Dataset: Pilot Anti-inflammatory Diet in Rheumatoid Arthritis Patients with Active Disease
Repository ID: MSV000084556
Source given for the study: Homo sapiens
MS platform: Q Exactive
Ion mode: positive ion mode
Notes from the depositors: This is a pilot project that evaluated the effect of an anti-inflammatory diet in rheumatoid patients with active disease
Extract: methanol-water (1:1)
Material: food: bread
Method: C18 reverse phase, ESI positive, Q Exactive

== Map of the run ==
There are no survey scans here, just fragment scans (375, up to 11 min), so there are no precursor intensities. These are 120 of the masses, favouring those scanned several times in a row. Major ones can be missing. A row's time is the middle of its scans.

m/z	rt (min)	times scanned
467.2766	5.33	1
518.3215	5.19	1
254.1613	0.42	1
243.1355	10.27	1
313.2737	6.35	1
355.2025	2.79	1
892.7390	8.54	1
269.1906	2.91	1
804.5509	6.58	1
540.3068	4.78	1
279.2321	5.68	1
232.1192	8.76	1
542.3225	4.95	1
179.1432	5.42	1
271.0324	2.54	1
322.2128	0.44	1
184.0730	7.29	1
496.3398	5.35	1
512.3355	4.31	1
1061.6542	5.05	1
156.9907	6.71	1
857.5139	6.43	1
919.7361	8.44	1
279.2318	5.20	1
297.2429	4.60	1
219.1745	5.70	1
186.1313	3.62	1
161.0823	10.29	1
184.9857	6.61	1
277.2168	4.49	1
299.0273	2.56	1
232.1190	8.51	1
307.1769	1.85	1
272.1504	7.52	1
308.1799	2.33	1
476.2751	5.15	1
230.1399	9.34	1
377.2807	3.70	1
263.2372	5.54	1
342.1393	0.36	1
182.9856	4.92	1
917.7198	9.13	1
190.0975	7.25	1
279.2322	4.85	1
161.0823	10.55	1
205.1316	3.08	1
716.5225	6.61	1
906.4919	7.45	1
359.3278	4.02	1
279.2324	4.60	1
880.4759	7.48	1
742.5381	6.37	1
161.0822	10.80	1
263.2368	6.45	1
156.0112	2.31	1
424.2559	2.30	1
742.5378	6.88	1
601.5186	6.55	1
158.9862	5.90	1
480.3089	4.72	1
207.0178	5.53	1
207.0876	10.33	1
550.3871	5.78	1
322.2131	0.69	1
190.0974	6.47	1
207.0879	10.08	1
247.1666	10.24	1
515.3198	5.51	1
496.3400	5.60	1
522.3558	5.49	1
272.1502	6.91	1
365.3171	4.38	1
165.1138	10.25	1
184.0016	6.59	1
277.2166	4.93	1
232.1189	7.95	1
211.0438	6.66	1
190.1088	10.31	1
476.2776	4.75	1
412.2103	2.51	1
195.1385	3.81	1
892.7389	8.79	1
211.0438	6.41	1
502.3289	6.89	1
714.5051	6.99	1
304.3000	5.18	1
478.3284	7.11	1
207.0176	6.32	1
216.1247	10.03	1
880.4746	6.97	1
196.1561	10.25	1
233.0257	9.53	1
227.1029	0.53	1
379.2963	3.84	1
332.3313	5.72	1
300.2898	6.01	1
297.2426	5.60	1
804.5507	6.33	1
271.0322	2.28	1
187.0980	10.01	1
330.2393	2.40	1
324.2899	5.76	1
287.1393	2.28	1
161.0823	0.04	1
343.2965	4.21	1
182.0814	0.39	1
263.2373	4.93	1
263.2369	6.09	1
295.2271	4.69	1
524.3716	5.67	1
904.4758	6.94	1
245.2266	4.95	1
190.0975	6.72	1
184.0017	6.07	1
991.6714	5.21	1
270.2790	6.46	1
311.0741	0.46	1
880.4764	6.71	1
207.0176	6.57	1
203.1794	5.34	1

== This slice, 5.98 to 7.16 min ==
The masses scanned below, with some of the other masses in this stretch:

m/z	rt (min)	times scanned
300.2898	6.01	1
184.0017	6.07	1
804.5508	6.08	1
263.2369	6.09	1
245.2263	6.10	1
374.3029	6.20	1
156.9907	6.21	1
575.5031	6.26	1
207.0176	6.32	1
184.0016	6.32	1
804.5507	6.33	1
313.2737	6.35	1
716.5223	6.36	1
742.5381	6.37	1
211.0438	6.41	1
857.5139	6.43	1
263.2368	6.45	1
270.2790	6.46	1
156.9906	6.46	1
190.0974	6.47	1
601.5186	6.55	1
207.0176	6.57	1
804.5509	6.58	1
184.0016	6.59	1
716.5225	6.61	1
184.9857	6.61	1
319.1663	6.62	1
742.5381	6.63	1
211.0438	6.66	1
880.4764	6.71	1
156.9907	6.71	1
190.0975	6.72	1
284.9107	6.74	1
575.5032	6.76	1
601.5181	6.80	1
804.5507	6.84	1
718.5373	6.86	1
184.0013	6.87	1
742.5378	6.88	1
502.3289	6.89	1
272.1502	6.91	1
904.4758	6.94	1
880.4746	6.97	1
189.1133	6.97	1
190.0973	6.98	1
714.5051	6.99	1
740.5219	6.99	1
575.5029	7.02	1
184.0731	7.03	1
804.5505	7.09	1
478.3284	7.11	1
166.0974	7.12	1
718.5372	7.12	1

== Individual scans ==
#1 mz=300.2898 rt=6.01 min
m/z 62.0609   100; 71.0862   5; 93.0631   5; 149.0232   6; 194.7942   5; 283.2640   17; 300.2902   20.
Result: NAE 16:0, C18H37NO2, [M+H]+; N-acylethanolamine by its class-specific fragments. The spectrum gives chain length, not branching or attachment site.
Peak formulas, by exact mass: 62.0609 = C2H8NO+; 71.0862 = C5H11+; 283.2640 = C18H35O2+ (loss of NH3); 300.2902 = C18H38NO2+ (precursor)

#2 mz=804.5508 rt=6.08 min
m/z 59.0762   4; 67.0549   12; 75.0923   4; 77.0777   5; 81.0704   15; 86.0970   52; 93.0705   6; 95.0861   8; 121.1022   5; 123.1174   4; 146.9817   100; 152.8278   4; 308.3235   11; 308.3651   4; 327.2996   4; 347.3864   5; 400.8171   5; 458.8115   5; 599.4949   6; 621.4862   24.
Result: A weak lead: PC 36:4, C44H80NO8P, [M+Na]+.
Peak formulas, by exact mass: 67.0549 = C5H7+; 81.0704 = C6H9+; 86.0970 = C5H12N+; 93.0705 = C7H9+; 95.0861 = C7H11+; 121.1022 = C9H13+; 123.1174 = C9H15+; 146.9817 = C2H5NaO4P+

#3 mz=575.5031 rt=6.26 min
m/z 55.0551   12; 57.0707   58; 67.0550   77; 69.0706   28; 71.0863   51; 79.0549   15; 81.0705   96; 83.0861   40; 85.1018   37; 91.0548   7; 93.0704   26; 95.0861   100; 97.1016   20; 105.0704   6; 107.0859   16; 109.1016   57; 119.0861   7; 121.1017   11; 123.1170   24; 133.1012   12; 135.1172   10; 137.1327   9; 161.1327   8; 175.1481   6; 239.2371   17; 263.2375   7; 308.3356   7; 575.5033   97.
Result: Likely formula C37H68O5 ([M+H-H2O]+, ion C37H67O4+). Class: Glycerolipids.
Peak formulas, by exact mass: 55.0551 = C4H7+; 57.0707 = C4H9+; 67.0550 = C5H7+; 69.0706 = C5H9+; 71.0863 = C5H11+; 79.0549 = C6H7+; 81.0705 = C6H9+; 83.0861 = C6H11+; 85.1018 = C6H13+; 91.0548 = C7H7+; 93.0704 = C7H9+; 95.0861 = C7H11+; 97.1016 = C7H13+; 105.0704 = C8H9+; 107.0859 = C8H11+; 109.1016 = C8H13+; 119.0861 = C9H11+; 121.1017 = C9H13+; 123.1170 = C9H15+; 133.1012 = C10H13+; 135.1172 = C10H15+; 137.1327 = C10H17+; 161.1327 = C12H17+; 175.1481 = C13H19+; 239.2371 = C16H31O+; 263.2375 = C18H31O+; 575.5033 = C37H67O4+ (precursor)

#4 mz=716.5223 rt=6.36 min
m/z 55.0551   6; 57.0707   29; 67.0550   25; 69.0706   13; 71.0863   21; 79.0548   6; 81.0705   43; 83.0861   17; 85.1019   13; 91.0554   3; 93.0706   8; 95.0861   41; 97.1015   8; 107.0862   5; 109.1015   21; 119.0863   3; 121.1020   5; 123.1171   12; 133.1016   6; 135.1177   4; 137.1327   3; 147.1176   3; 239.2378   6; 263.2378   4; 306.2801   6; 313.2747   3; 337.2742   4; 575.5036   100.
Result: [M+H]+ of PE 34:2, C39H74NO8P (rule-based lipid annotation).
Peak formulas, by exact mass: 55.0551 = C4H7+; 57.0707 = C4H9+; 67.0550 = C5H7+; 69.0706 = C5H9+; 71.0863 = C5H11+; 79.0548 = C6H7+; 81.0705 = C6H9+; 83.0861 = C6H11+; 85.1019 = C6H13+; 93.0706 = C7H9+; 95.0861 = C7H11+; 97.1015 = C7H13+; 107.0862 = C8H11+; 109.1015 = C8H13+; 121.1020 = C9H13+; 123.1171 = C9H15+; 133.1016 = C10H13+; 239.2378 = C16H31O+; 263.2378 = C18H31O+; 306.2801 = C20H36NO+; 337.2742 = C21H37O3+; 575.5036 = C37H67O4+

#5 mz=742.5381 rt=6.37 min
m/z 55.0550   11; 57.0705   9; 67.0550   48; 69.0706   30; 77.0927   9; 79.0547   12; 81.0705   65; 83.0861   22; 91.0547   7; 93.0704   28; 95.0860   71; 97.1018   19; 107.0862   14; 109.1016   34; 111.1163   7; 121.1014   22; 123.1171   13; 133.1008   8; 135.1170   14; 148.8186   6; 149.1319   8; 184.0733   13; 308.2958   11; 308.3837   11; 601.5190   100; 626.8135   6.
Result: The ion is C41H77NO8P+. Class: Glycerophospholipids.
Peak formulas, by exact mass: 55.0550 = C4H7+; 57.0705 = C4H9+; 67.0550 = C5H7+; 69.0706 = C5H9+; 79.0547 = C6H7+; 81.0705 = C6H9+; 83.0861 = C6H11+; 91.0547 = C7H7+; 93.0704 = C7H9+; 95.0860 = C7H11+; 97.1018 = C7H13+; 107.0862 = C8H11+; 109.1016 = C8H13+; 111.1163 = C8H15+; 121.1014 = C9H13+; 123.1171 = C9H15+; 133.1008 = C10H13+; 135.1170 = C10H15+; 149.1319 = C11H17+; 184.0733 = C5H15NO4P+; 308.2958 = C20H38NO+; 601.5190 = C39H69O4+

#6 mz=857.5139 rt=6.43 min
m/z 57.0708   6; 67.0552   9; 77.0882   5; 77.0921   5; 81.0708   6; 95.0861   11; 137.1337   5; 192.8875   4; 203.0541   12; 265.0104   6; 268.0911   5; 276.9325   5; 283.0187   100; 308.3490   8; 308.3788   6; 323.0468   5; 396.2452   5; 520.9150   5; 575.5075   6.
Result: Lipid PI 34:2 (C43H79O13P, [M+Na]+); chains and positions are not fixed.
Peak formulas, by exact mass: 57.0708 = C4H9+; 67.0552 = C5H7+; 81.0708 = C6H9+; 95.0861 = C7H11+; 137.1337 = C10H17+; 203.0541 = C6H12NaO6+; 283.0187 = C6H13NaO9P+; 575.5075 = C37H67O4+

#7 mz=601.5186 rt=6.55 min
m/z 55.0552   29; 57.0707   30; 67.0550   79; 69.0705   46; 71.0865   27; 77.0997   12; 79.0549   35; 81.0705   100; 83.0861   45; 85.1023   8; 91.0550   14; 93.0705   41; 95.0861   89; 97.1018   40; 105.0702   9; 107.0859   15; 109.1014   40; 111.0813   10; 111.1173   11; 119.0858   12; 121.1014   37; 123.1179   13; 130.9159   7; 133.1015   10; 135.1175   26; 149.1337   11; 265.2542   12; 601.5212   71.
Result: Likely formula C39H70O5 ([M+H-H2O]+, ion C39H69O4+).
Peak formulas, by exact mass: 55.0552 = C4H7+; 57.0707 = C4H9+; 67.0550 = C5H7+; 69.0705 = C5H9+; 71.0865 = C5H11+; 79.0549 = C6H7+; 81.0705 = C6H9+; 83.0861 = C6H11+; 85.1023 = C6H13+; 91.0550 = C7H7+; 93.0705 = C7H9+; 95.0861 = C7H11+; 97.1018 = C7H13+; 105.0702 = C8H9+; 107.0859 = C8H11+; 109.1014 = C8H13+; 111.0813 = C7H11O+; 111.1173 = C8H15+; 119.0858 = C9H11+; 121.1014 = C9H13+; 123.1179 = C9H15+; 133.1015 = C10H13+; 135.1175 = C10H15+; 149.1337 = C11H17+; 265.2542 = C18H33O+; 601.5212 = C39H69O4+ (precursor)

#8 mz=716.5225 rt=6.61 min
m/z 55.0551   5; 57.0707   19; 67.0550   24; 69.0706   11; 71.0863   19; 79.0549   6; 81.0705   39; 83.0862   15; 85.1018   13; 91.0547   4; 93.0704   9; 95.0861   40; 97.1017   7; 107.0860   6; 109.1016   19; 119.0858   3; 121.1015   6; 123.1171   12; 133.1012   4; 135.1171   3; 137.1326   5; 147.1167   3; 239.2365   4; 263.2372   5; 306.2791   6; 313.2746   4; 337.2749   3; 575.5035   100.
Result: Fragments are those of a phosphatidylethanolamine. Mass fits PE 34:2, C39H74NO8P, as [M+H]+.
Peak formulas, by exact mass: 55.0551 = C4H7+; 57.0707 = C4H9+; 67.0550 = C5H7+; 69.0706 = C5H9+; 71.0863 = C5H11+; 79.0549 = C6H7+; 81.0705 = C6H9+; 83.0862 = C6H11+; 85.1018 = C6H13+; 91.0547 = C7H7+; 93.0704 = C7H9+; 95.0861 = C7H11+; 97.1017 = C7H13+; 107.0860 = C8H11+; 109.1016 = C8H13+; 121.1015 = C9H13+; 123.1171 = C9H15+; 133.1012 = C10H13+; 137.1326 = C10H17+; 239.2365 = C16H31O+; 263.2372 = C18H31O+; 306.2791 = C20H36NO+; 313.2746 = C19H37O3+; 575.5035 = C37H67O4+

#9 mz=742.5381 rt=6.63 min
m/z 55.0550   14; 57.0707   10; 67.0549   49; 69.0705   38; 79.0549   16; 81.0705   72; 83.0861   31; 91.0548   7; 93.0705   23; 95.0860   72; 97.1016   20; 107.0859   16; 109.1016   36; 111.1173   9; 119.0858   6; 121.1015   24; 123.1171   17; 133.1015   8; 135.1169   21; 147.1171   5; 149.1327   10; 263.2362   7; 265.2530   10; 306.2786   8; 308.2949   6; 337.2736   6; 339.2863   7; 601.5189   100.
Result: PE 36:3, C41H76NO8P, [M+H]+; phosphatidylethanolamine by its class-specific fragments. Sum composition; the individual chains are not resolved.
Peak formulas, by exact mass: 55.0550 = C4H7+; 57.0707 = C4H9+; 67.0549 = C5H7+; 69.0705 = C5H9+; 79.0549 = C6H7+; 81.0705 = C6H9+; 83.0861 = C6H11+; 91.0548 = C7H7+; 93.0705 = C7H9+; 95.0860 = C7H11+; 97.1016 = C7H13+; 107.0859 = C8H11+; 109.1016 = C8H13+; 111.1173 = C8H15+; 119.0858 = C9H11+; 121.1015 = C9H13+; 123.1171 = C9H15+; 133.1015 = C10H13+; 135.1169 = C10H15+; 147.1171 = C11H15+; 149.1327 = C11H17+; 265.2530 = C18H33O+; 306.2786 = C20H36NO+; 308.2949 = C20H38NO+; 337.2736 = C21H37O3+; 601.5189 = C39H69O4+

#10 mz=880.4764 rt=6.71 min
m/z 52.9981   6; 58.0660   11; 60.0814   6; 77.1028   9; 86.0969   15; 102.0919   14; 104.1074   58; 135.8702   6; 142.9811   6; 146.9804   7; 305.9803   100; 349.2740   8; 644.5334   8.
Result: Small ions: 104.1074 C5H14NO+, 102.0919 C5H12NO+, 86.0969 C5H12N+, 60.0814 C3H10N+, 58.0660 C3H8N+. Commonly read as 104.1074 (choline), 86.0969 (leucine or isoleucine immonium), though other structures fit.

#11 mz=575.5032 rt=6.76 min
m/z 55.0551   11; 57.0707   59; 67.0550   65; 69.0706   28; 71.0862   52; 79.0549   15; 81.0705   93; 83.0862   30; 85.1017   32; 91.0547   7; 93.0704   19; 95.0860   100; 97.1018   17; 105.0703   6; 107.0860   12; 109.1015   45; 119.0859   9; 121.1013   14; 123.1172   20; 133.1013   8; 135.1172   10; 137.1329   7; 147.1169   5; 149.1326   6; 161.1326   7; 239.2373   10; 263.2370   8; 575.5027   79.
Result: Likely formula C37H68O5 ([M+H-H2O]+, ion C37H67O4+). Class: Glycerolipids.
Peak formulas, by exact mass: 55.0551 = C4H7+; 57.0707 = C4H9+; 67.0550 = C5H7+; 69.0706 = C5H9+; 71.0862 = C5H11+; 79.0549 = C6H7+; 81.0705 = C6H9+; 83.0862 = C6H11+; 85.1017 = C6H13+; 91.0547 = C7H7+; 93.0704 = C7H9+; 95.0860 = C7H11+; 97.1018 = C7H13+; 105.0703 = C8H9+; 107.0860 = C8H11+; 109.1015 = C8H13+; 119.0859 = C9H11+; 121.1013 = C9H13+; 123.1172 = C9H15+; 133.1013 = C10H13+; 135.1172 = C10H15+; 137.1329 = C10H17+; 147.1169 = C11H15+; 149.1326 = C11H17+; 161.1326 = C12H17+; 239.2373 = C16H31O+; 263.2370 = C18H31O+; 575.5027 = C37H67O4+ (precursor)

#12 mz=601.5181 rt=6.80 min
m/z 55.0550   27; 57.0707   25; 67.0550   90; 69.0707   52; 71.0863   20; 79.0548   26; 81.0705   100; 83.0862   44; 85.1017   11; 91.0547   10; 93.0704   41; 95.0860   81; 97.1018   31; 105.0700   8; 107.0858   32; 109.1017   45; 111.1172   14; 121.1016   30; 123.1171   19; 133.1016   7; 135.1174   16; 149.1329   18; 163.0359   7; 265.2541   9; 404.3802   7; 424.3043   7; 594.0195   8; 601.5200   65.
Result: Likely formula C39H70O5 ([M+H-H2O]+, ion C39H69O4+).
Peak formulas, by exact mass: 55.0550 = C4H7+; 57.0707 = C4H9+; 67.0550 = C5H7+; 69.0707 = C5H9+; 71.0863 = C5H11+; 79.0548 = C6H7+; 81.0705 = C6H9+; 83.0862 = C6H11+; 85.1017 = C6H13+; 91.0547 = C7H7+; 93.0704 = C7H9+; 95.0860 = C7H11+; 97.1018 = C7H13+; 105.0700 = C8H9+; 107.0858 = C8H11+; 109.1017 = C8H13+; 111.1172 = C8H15+; 121.1016 = C9H13+; 123.1171 = C9H15+; 133.1016 = C10H13+; 135.1174 = C10H15+; 149.1329 = C11H17+; 265.2541 = C18H33O+; 601.5200 = C39H69O4+ (precursor)

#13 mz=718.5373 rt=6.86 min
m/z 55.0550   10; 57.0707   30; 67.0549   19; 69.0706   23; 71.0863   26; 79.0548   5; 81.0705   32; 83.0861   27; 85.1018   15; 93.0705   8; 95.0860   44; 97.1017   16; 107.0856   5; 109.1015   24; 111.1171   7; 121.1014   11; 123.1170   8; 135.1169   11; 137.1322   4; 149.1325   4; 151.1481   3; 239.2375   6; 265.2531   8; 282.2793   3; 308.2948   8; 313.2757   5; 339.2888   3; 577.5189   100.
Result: Level 3: PE 34:1 | C39H76NO8P | [M+H]+.
Peak formulas, by exact mass: 55.0550 = C4H7+; 57.0707 = C4H9+; 67.0549 = C5H7+; 69.0706 = C5H9+; 71.0863 = C5H11+; 79.0548 = C6H7+; 81.0705 = C6H9+; 83.0861 = C6H11+; 85.1018 = C6H13+; 93.0705 = C7H9+; 95.0860 = C7H11+; 97.1017 = C7H13+; 107.0856 = C8H11+; 109.1015 = C8H13+; 111.1171 = C8H15+; 121.1014 = C9H13+; 123.1170 = C9H15+; 135.1169 = C10H15+; 137.1322 = C10H17+; 239.2375 = C16H31O+; 265.2531 = C18H33O+; 308.2948 = C20H38NO+; 313.2757 = C19H37O3+; 577.5189 = C37H69O4+

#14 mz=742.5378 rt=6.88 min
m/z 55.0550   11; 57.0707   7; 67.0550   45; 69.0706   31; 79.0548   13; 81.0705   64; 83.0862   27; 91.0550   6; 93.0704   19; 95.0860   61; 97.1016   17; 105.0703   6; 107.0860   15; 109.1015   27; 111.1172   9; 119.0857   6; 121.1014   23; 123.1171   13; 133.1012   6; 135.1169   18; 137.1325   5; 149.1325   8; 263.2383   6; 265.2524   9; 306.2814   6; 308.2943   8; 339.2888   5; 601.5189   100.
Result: [M+H]+ of PE 36:3, C41H76NO8P (rule-based lipid annotation).
Peak formulas, by exact mass: 55.0550 = C4H7+; 57.0707 = C4H9+; 67.0550 = C5H7+; 69.0706 = C5H9+; 79.0548 = C6H7+; 81.0705 = C6H9+; 83.0862 = C6H11+; 91.0550 = C7H7+; 93.0704 = C7H9+; 95.0860 = C7H11+; 97.1016 = C7H13+; 105.0703 = C8H9+; 107.0860 = C8H11+; 109.1015 = C8H13+; 111.1172 = C8H15+; 119.0857 = C9H11+; 121.1014 = C9H13+; 123.1171 = C9H15+; 133.1012 = C10H13+; 135.1169 = C10H15+; 137.1325 = C10H17+; 149.1325 = C11H17+; 263.2383 = C18H31O+; 265.2524 = C18H33O+; 306.2814 = C20H36NO+; 308.2943 = C20H38NO+; 339.2888 = C21H39O3+; 601.5189 = C39H69O4+

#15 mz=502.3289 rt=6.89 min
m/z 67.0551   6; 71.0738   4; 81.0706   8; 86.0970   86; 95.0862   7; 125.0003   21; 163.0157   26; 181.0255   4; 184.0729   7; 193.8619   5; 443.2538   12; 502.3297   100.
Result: Likely formula C26H48NO6P ([M+H]+, ion C26H49NO6P+).
Peak formulas, by exact mass: 67.0551 = C5H7+; 81.0706 = C6H9+; 86.0970 = C5H12N+; 95.0862 = C7H11+; 125.0003 = C2H6O4P+; 163.0157 = C5H8O4P+; 184.0729 = C5H15NO4P+; 502.3297 = C26H49NO6P+ (precursor)

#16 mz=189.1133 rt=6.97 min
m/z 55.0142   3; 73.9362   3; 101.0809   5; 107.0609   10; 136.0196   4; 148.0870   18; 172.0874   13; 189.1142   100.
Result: The ion is C10H13N4+.
Peak formulas, by exact mass: 107.0609 = C6H7N2+ (loss of C4H6N2); 148.0870 = C8H10N3+ (loss of C2H3N); 172.0874 = C10H10N3+ (loss of NH3); 189.1142 = C10H13N4+ (precursor)

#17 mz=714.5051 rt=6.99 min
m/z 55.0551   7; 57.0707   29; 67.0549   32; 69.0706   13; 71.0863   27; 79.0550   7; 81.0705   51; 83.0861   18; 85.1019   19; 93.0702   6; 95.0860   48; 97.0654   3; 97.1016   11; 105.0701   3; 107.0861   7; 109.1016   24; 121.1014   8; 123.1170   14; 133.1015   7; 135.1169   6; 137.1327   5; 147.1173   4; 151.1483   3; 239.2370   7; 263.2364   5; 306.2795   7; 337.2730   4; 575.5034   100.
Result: Best ion formula, uncertain: C39H73NO8P+.
Peak formulas, by exact mass: 55.0551 = C4H7+; 57.0707 = C4H9+; 67.0549 = C5H7+; 69.0706 = C5H9+; 71.0863 = C5H11+; 79.0550 = C6H7+; 81.0705 = C6H9+; 83.0861 = C6H11+; 85.1019 = C6H13+; 93.0702 = C7H9+; 95.0860 = C7H11+; 97.1016 = C7H13+; 107.0861 = C8H11+; 109.1016 = C8H13+; 121.1014 = C9H13+; 123.1170 = C9H15+; 133.1015 = C10H13+; 135.1169 = C10H15+; 137.1327 = C10H17+; 147.1173 = C11H15+; 239.2370 = C16H31O+; 263.2364 = C18H31O+; 306.2795 = C20H36NO+; 337.2730 = C21H37O3+; 575.5034 = C37H67O4+

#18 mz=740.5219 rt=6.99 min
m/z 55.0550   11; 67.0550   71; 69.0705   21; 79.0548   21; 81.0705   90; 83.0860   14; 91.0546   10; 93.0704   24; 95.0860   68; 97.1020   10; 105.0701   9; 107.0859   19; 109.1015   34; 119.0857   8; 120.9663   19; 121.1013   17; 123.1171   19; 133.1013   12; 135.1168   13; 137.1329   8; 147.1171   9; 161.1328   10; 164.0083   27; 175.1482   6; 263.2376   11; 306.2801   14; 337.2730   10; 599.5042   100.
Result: phosphatidylethanolamine; PE 36:4; C41H74NO8P; [M+H]+.
Peak formulas, by exact mass: 55.0550 = C4H7+; 67.0550 = C5H7+; 69.0705 = C5H9+; 79.0548 = C6H7+; 81.0705 = C6H9+; 83.0860 = C6H11+; 91.0546 = C7H7+; 93.0704 = C7H9+; 95.0860 = C7H11+; 97.1020 = C7H13+; 105.0701 = C8H9+; 107.0859 = C8H11+; 109.1015 = C8H13+; 119.0857 = C9H11+; 121.1013 = C9H13+; 123.1171 = C9H15+; 133.1013 = C10H13+; 135.1168 = C10H15+; 137.1329 = C10H17+; 147.1171 = C11H15+; 161.1328 = C12H17+; 175.1482 = C13H19+; 263.2376 = C18H31O+; 306.2801 = C20H36NO+; 337.2730 = C21H37O3+; 599.5042 = C39H67O4+

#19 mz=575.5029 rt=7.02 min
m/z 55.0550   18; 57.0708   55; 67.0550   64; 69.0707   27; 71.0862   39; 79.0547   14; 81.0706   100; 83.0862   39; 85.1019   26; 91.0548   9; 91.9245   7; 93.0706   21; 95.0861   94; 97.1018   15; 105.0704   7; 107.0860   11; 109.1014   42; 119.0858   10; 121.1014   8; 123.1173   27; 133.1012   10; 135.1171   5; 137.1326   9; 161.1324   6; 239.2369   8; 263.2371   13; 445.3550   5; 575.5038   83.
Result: The ion is C37H67O4+. Class: Glycerolipids.
Peak formulas, by exact mass: 55.0550 = C4H7+; 57.0708 = C4H9+; 67.0550 = C5H7+; 69.0707 = C5H9+; 71.0862 = C5H11+; 79.0547 = C6H7+; 81.0706 = C6H9+; 83.0862 = C6H11+; 85.1019 = C6H13+; 91.0548 = C7H7+; 93.0706 = C7H9+; 95.0861 = C7H11+; 97.1018 = C7H13+; 105.0704 = C8H9+; 107.0860 = C8H11+; 109.1014 = C8H13+; 119.0858 = C9H11+; 121.1014 = C9H13+; 123.1173 = C9H15+; 133.1012 = C10H13+; 135.1171 = C10H15+; 137.1326 = C10H17+; 161.1324 = C12H17+; 239.2369 = C16H31O+; 263.2371 = C18H31O+; 575.5038 = C37H67O4+ (precursor)

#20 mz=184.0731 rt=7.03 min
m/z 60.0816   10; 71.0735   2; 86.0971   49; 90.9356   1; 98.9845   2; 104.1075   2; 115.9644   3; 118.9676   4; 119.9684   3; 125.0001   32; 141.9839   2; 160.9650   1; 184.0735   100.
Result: The ion is C5H15NO4P+.
Peak formulas, by exact mass: 60.0816 = C3H10N+; 86.0971 = C5H12N+ (loss of H3PO4); 98.9845 = H4O4P+ (loss of C5H11N); 125.0001 = C2H6O4P+ (loss of C3H9N); 184.0735 = C5H15NO4P+ (precursor)

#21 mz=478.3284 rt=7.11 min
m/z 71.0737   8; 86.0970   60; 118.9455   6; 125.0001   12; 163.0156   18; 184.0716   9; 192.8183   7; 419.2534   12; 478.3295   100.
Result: The ion is C24H49NO6P+. Class: Glycerophospholipids.
Peak formulas, by exact mass: 86.0970 = C5H12N+; 125.0001 = C2H6O4P+; 163.0156 = C5H8O4P+; 478.3295 = C24H49NO6P+ (precursor)

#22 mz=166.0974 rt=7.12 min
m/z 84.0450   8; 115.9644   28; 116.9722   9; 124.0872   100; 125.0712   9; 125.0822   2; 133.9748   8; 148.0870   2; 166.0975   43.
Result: Likely formula C8H11N3O ([M+H]+, ion C8H12N3O+).
Peak formulas, by exact mass: 84.0450 = C4H6NO+ (loss of C4H6N2); 124.0872 = C6H10N3+ (loss of C2H2O); 125.0712 = C6H9N2O+ (loss of C2H3N); 166.0975 = C8H12N3O+ (precursor)

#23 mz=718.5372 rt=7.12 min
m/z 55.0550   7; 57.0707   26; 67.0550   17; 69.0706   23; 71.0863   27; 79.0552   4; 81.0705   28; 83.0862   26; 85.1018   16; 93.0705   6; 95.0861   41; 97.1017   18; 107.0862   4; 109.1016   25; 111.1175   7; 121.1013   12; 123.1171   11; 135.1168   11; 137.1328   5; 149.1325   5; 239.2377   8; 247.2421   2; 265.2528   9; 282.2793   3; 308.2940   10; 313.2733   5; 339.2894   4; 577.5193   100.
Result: [M+H]+ of PE 34:1, C39H76NO8P (rule-based lipid annotation).
Peak formulas, by exact mass: 55.0550 = C4H7+; 57.0707 = C4H9+; 67.0550 = C5H7+; 69.0706 = C5H9+; 71.0863 = C5H11+; 79.0552 = C6H7+; 81.0705 = C6H9+; 83.0862 = C6H11+; 85.1018 = C6H13+; 93.0705 = C7H9+; 95.0861 = C7H11+; 97.1017 = C7H13+; 109.1016 = C8H13+; 111.1175 = C8H15+; 121.1013 = C9H13+; 123.1171 = C9H15+; 135.1168 = C10H15+; 137.1328 = C10H17+; 149.1325 = C11H17+; 239.2377 = C16H31O+; 265.2528 = C18H33O+; 308.2940 = C20H38NO+; 313.2733 = C19H37O3+; 577.5193 = C37H69O4+

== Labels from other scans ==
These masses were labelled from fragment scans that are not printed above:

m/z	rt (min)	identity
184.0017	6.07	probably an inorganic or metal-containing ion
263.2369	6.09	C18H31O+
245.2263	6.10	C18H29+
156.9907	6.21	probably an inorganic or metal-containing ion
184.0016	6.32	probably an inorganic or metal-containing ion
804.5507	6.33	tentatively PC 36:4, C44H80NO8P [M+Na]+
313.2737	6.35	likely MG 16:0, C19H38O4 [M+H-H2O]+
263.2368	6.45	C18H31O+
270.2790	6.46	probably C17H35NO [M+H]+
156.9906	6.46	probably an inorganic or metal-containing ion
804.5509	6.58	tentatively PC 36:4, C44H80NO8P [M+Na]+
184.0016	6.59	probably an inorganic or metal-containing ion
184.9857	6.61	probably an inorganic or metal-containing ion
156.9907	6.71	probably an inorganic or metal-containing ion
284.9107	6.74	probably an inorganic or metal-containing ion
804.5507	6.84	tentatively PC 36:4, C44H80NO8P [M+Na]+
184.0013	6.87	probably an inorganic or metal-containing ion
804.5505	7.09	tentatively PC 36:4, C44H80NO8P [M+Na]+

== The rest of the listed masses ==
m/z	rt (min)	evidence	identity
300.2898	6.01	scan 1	NAE 16:0, C18H37NO2 [M+H]+
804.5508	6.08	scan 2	tentatively PC 36:4, C44H80NO8P [M+Na]+
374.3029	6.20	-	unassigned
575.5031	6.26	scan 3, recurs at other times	probably C37H68O5 [M+H-H2O]+ (perhaps background, or a peak's tail)
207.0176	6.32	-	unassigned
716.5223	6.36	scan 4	PE 34:2, C39H74NO8P [M+H]+
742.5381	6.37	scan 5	C41H77NO8P+
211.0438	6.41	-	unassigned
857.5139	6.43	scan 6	PI 34:2, C43H79O13P [M+Na]+
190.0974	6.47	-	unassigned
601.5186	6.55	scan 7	probably C39H70O5 [M+H-H2O]+
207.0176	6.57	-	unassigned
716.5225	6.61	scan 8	PE 34:2, C39H74NO8P [M+H]+
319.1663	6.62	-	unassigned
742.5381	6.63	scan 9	PE 36:3, C41H76NO8P [M+H]+
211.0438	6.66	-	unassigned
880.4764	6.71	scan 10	unassigned
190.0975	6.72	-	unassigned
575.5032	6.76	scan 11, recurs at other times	probably C37H68O5 [M+H-H2O]+ (perhaps background, or a peak's tail)
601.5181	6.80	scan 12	probably C39H70O5 [M+H-H2O]+
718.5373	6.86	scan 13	PE 34:1, C39H76NO8P [M+H]+
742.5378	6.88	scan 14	PE 36:3, C41H76NO8P [M+H]+
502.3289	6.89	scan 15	probably C26H48NO6P [M+H]+
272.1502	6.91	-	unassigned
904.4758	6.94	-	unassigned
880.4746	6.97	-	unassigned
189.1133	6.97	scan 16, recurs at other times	C10H13N4+ (perhaps background, or a peak's tail)
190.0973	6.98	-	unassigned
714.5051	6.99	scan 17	tentatively C39H73NO8P+
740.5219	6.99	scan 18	PE 36:4, C41H74NO8P [M+H]+
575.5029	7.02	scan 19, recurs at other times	C37H67O4+ (perhaps background, or a peak's tail)
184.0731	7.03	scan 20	C5H15NO4P+
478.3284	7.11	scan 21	C24H49NO6P+
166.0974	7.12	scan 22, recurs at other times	probably C8H11N3O [M+H]+ (perhaps background, or a peak's tail)
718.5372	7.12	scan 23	PE 34:1, C39H76NO8P [M+H]+